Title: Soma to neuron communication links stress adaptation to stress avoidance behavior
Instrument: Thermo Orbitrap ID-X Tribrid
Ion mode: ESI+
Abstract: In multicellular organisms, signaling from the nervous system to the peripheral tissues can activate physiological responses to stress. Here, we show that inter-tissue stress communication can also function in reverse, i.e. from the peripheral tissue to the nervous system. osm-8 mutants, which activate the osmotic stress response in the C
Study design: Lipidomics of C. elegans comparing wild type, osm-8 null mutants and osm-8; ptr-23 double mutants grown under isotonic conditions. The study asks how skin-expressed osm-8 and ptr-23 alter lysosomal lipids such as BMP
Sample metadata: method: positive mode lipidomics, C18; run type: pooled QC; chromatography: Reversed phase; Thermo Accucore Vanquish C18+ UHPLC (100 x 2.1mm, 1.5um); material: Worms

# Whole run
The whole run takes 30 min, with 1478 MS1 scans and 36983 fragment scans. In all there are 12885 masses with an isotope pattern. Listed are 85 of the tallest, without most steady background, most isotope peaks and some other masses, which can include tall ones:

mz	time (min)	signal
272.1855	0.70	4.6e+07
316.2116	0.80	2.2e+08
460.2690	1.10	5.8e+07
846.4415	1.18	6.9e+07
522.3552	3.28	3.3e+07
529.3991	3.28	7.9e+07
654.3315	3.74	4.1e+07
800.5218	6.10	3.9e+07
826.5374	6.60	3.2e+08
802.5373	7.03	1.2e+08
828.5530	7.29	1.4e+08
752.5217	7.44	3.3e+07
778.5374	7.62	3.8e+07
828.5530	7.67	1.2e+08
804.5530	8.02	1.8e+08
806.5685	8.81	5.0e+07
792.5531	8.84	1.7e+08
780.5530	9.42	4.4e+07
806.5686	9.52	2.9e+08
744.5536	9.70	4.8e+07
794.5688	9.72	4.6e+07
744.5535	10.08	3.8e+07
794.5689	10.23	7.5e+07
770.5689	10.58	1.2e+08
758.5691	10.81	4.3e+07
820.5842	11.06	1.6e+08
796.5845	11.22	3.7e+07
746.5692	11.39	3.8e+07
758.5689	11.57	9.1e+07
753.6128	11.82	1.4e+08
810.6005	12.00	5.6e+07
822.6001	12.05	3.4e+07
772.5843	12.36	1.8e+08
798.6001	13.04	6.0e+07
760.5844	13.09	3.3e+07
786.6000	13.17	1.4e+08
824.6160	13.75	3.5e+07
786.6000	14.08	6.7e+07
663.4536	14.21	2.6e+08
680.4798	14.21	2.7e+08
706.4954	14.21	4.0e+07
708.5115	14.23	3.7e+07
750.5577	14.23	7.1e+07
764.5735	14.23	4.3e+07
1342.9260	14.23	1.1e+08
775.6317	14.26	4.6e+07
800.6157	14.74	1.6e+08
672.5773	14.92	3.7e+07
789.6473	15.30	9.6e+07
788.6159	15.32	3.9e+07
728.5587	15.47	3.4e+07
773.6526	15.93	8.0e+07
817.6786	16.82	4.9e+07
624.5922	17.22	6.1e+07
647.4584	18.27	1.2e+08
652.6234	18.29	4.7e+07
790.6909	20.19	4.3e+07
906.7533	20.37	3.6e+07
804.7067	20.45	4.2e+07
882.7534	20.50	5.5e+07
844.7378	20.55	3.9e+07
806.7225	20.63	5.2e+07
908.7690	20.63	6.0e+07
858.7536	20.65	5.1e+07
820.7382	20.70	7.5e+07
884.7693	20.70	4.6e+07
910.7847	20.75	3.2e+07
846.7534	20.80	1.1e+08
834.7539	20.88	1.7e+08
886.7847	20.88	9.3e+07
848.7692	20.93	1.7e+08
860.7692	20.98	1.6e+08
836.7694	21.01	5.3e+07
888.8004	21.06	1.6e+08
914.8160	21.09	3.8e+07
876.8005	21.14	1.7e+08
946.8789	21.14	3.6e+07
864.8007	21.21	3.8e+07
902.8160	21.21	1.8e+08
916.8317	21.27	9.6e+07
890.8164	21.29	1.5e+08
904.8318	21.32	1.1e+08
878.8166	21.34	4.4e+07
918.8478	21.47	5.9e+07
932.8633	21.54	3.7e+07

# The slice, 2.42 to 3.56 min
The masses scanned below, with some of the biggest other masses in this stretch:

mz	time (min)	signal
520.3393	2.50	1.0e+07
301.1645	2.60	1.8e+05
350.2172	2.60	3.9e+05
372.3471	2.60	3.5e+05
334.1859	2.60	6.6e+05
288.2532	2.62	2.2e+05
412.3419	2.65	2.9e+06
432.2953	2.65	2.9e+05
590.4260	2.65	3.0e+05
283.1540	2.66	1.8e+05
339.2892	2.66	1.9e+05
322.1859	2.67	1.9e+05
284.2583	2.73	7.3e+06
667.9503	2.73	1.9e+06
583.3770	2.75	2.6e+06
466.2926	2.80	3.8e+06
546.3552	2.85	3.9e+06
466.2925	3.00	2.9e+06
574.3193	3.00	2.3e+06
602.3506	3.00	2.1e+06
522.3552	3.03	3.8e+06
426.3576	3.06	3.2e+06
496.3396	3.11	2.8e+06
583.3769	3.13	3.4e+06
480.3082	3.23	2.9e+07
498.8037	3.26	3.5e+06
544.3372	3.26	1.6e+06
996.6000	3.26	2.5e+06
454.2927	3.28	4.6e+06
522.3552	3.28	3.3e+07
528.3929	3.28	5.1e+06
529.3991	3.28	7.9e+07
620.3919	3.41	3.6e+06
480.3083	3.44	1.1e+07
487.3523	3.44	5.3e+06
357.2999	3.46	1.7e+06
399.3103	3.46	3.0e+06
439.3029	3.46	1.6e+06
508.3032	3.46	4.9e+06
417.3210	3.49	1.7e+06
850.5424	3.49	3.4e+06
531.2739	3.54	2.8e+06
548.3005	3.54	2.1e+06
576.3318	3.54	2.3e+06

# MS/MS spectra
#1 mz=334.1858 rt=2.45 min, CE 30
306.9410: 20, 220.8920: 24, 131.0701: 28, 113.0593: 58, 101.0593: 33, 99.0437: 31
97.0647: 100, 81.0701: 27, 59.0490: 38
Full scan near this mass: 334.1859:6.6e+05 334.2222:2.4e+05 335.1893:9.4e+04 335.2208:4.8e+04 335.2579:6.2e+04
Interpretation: Tentative composition C15H28NO7+. (p = 0.65).
Fragment ions:
m/z 59.0490 C3H7O+
m/z 81.0701 C6H9+
m/z 97.0647 C6H9O+
m/z 99.0437 C5H7O2+
m/z 101.0593 C5H9O2+
m/z 113.0593 C6H9O2+
m/z 131.0701 C6H11O3+

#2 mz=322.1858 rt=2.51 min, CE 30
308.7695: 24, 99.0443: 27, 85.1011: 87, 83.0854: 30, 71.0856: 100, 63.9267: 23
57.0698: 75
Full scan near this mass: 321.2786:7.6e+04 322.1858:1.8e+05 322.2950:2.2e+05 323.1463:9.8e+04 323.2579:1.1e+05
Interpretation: Tentative composition C14H28NO7+. Another ion of the same compound would help confirm this. (p = 0.71) The spectrum may be mixed.
Fragment ions:
m/z 57.0698 C4H9+
m/z 71.0856 C5H11+
m/z 83.0854 C6H11+
m/z 85.1011 C6H13+
m/z 99.0443 C5H7O2+

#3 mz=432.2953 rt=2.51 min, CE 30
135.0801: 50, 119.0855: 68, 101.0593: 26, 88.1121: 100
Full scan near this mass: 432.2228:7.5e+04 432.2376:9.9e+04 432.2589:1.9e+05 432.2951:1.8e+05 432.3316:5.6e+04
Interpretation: Tentative composition C22H42NO7+. A better scan would help confirm this. (p = 0.71) The spectrum may be mixed.
Fragment ions:
m/z 88.1121 C5H14N+
m/z 101.0593 C5H9O2+
m/z 119.0855 C9H11+
m/z 135.0801 C9H11O+

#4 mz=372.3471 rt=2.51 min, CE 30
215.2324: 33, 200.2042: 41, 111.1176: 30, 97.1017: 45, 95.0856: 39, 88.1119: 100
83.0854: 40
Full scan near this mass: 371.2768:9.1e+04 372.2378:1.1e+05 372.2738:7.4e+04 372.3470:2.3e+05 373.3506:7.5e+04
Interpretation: The ion is C22H46NO3+. (p = 0.99).
Fragment ions:
m/z 83.0854 C6H11+
m/z 88.1119 C5H14N+
m/z 95.0856 C7H11+
m/z 97.1017 C7H13+
m/z 111.1176 C8H15+

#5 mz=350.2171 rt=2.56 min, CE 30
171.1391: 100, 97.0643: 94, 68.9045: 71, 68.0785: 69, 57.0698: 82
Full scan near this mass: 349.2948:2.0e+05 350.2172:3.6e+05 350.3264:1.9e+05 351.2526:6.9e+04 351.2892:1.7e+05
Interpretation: Tentative composition C16H32NO7+. A better scan would help confirm this. The spectrum may be mixed.

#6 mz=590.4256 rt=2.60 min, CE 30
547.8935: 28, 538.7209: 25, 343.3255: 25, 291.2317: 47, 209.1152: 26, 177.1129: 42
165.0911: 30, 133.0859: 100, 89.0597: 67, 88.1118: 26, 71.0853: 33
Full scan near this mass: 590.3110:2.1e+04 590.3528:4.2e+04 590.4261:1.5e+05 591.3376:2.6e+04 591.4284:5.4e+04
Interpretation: The ion is C31H60NO9+. (p = 0.98).
Fragment ions:
m/z 71.0853 C5H11+
m/z 165.0911 C10H13O2+
m/z 291.2317 C19H31O2+

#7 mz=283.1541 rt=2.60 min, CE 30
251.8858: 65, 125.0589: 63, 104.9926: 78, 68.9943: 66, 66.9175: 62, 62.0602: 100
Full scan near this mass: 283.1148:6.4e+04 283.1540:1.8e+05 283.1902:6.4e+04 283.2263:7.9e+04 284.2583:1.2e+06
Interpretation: Tentative composition C15H23O5+. A better scan would help confirm this. The spectrum may be mixed.

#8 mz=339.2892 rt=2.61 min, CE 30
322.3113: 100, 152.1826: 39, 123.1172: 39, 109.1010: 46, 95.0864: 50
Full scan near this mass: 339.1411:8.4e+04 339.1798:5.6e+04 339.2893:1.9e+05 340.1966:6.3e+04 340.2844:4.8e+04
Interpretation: Tentative composition C21H39O3+. Possibly formed in the source. The spectrum may be mixed.

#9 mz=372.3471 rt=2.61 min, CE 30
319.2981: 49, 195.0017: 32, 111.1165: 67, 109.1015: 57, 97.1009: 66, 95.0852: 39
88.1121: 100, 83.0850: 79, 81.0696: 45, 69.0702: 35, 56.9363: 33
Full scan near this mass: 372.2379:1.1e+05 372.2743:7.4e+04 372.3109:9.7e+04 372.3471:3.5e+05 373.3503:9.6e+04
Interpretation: The ion is C22H46NO3+. (p = 0.99).
Fragment ions:
m/z 69.0702 C5H9+
m/z 81.0696 C6H9+
m/z 83.0850 C6H11+
m/z 88.1121 C5H14N+
m/z 95.0852 C7H11+
m/z 97.1009 C7H13+
m/z 109.1015 C8H13+
m/z 111.1165 C8H15+
m/z 319.2981 C22H39O+ (loss of 2 H2O + NH3)

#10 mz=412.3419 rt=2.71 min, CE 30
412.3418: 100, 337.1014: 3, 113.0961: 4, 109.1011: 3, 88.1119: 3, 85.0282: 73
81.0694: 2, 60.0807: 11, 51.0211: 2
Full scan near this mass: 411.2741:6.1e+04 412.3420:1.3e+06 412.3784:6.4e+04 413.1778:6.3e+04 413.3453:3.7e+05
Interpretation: The ion is C24H46NO4+. (p = 1.00). Likely class: Fatty Acyls.
Fragment ions:
m/z 60.0807 C3H10N+
m/z 85.0282 C4H5O2+
m/z 113.0961 C7H13O+
m/z 412.3418 precursor

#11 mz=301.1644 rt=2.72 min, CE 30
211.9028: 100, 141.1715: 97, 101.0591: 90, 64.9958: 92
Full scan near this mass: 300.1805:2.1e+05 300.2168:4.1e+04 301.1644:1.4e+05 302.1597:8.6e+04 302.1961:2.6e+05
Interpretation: The ion is C15H25O6+. Another ion of the same compound would help confirm this. Some main peaks are unassigned, so the spectrum may be mixed.

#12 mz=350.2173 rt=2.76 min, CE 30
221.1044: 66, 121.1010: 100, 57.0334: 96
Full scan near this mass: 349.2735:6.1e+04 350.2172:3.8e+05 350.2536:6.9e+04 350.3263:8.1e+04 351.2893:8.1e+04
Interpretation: Tentative composition C16H32NO7+. A better scan would help confirm this. (p = 0.76).
Fragment ions:
m/z 57.0334 C3H5O+
m/z 121.1010 C9H13+

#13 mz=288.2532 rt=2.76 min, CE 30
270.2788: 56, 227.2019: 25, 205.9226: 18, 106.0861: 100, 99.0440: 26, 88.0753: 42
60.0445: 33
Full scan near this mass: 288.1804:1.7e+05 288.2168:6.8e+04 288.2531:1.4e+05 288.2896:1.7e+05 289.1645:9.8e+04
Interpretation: Likely Lauryl diethanolamide, CCCCCCCCCCCC(=O)N(CCO)CCO or a close isomer (C16H33NO3, [M+H]+). (p = 0.74) The spectrum may be mixed.
Fragment ions:
m/z 60.0445 C2H6NO+
m/z 88.0753 C4H10NO+
m/z 99.0440 C5H7O2+
m/z 106.0861 C4H12NO2+ (loss of C12H22O)

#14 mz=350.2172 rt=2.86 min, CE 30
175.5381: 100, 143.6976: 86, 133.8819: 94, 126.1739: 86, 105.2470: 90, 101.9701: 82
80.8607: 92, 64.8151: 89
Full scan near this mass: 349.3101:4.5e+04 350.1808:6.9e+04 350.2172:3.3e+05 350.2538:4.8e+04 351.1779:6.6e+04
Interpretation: Tentative composition C16H32NO7+. A better scan would help confirm this. Some main peaks are unassigned, so the spectrum may be mixed.

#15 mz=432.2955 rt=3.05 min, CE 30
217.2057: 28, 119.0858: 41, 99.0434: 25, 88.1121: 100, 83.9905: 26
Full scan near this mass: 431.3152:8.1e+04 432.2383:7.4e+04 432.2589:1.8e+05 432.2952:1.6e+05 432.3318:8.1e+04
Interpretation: Tentative composition C22H42NO7+. A better scan would help confirm this. (p = 0.71) The spectrum may be mixed.
Fragment ions:
m/z 88.1121 C5H14N+
m/z 99.0434 C5H7O2+
m/z 119.0858 C9H11+

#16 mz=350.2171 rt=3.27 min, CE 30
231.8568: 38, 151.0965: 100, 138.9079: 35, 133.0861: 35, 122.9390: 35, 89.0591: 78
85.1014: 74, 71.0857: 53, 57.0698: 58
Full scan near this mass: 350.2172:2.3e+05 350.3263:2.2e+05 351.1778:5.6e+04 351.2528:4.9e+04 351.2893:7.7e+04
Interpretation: Tentative composition C16H32NO7+. (p = 0.62).
Fragment ions:
m/z 57.0698 C4H9+
m/z 71.0857 C5H11+
m/z 85.1014 C6H13+
m/z 89.0591 C4H9O2+
m/z 133.0861 C6H13O3+
m/z 151.0965 C6H15O4+ (loss of C10H17NO3)

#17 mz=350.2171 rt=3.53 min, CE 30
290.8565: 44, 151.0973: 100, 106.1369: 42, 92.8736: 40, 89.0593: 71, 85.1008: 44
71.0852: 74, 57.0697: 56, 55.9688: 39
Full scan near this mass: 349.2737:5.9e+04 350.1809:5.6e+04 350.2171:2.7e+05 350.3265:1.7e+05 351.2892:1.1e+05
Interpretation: The ion is C16H32NO7+. A better scan would help confirm this.

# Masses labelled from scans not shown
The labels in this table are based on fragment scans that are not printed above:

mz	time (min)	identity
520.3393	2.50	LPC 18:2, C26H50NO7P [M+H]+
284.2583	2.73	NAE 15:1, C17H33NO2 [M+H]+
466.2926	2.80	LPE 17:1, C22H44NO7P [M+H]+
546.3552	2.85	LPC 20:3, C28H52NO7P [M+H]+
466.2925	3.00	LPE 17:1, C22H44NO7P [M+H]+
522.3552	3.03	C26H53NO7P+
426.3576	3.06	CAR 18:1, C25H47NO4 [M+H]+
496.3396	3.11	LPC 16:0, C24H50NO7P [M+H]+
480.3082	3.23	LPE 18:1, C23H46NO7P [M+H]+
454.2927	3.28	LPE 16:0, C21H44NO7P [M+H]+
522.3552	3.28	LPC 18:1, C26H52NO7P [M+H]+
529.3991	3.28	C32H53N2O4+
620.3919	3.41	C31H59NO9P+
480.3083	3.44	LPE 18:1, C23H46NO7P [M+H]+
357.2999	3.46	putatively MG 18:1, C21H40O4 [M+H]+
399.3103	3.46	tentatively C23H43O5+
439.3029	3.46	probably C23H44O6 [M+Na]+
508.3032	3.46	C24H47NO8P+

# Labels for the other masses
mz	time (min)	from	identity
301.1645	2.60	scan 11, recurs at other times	probably C15H25O6+ (the spectrum may be mixed) (perhaps background, or a peak's tail)
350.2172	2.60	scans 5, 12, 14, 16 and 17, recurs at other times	tentatively C16H32NO7+ (the spectrum may be mixed) (perhaps background, or a peak's tail)
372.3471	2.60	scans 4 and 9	C22H46NO3+
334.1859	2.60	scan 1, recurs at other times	tentatively C15H28NO7+ (perhaps background, or a peak's tail)
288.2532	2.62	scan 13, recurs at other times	likely Lauryl diethanolamide or an isomer, C16H33NO3 [M+H]+ (the spectrum may be mixed), usually a lab contaminant (perhaps background, or a peak's tail)
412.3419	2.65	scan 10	C24H46NO4+
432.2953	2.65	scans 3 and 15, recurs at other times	tentatively C22H42NO7+ (the spectrum may be mixed) (perhaps background, or a peak's tail)
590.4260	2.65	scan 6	C31H60NO9+
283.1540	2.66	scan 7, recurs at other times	tentatively C15H23O5+ (the spectrum may be mixed) (perhaps background, or a peak's tail)
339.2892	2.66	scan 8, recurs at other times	tentatively C21H39O3+ (the spectrum may be mixed) (perhaps background, or a peak's tail)
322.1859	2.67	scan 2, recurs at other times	tentatively C14H28NO7+ (the spectrum may be mixed) (perhaps background, or a peak's tail)
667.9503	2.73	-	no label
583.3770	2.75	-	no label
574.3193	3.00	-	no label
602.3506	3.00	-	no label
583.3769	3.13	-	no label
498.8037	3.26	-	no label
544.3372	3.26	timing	probably [M+Na]+ of the molecule that gives 522.3552 (LPC 18:1)
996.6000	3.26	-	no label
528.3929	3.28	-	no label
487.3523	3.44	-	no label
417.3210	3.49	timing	probably [M+H]+ of the molecule that gives 439.3029 (C23H44O6)
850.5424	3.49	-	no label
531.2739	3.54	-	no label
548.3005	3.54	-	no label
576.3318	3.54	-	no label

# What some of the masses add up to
- At 3.28 min, 2 masses probably come from one molecule, LPC 18:1 (C26H52NO7P): 522.3552 [M+H]+ and 544.3372 [M+Na]+.
- At 3.46 min, 2 masses probably come from one molecule, C23H44O6: 439.3029 [M+Na]+ and 417.3210 [M+H]+.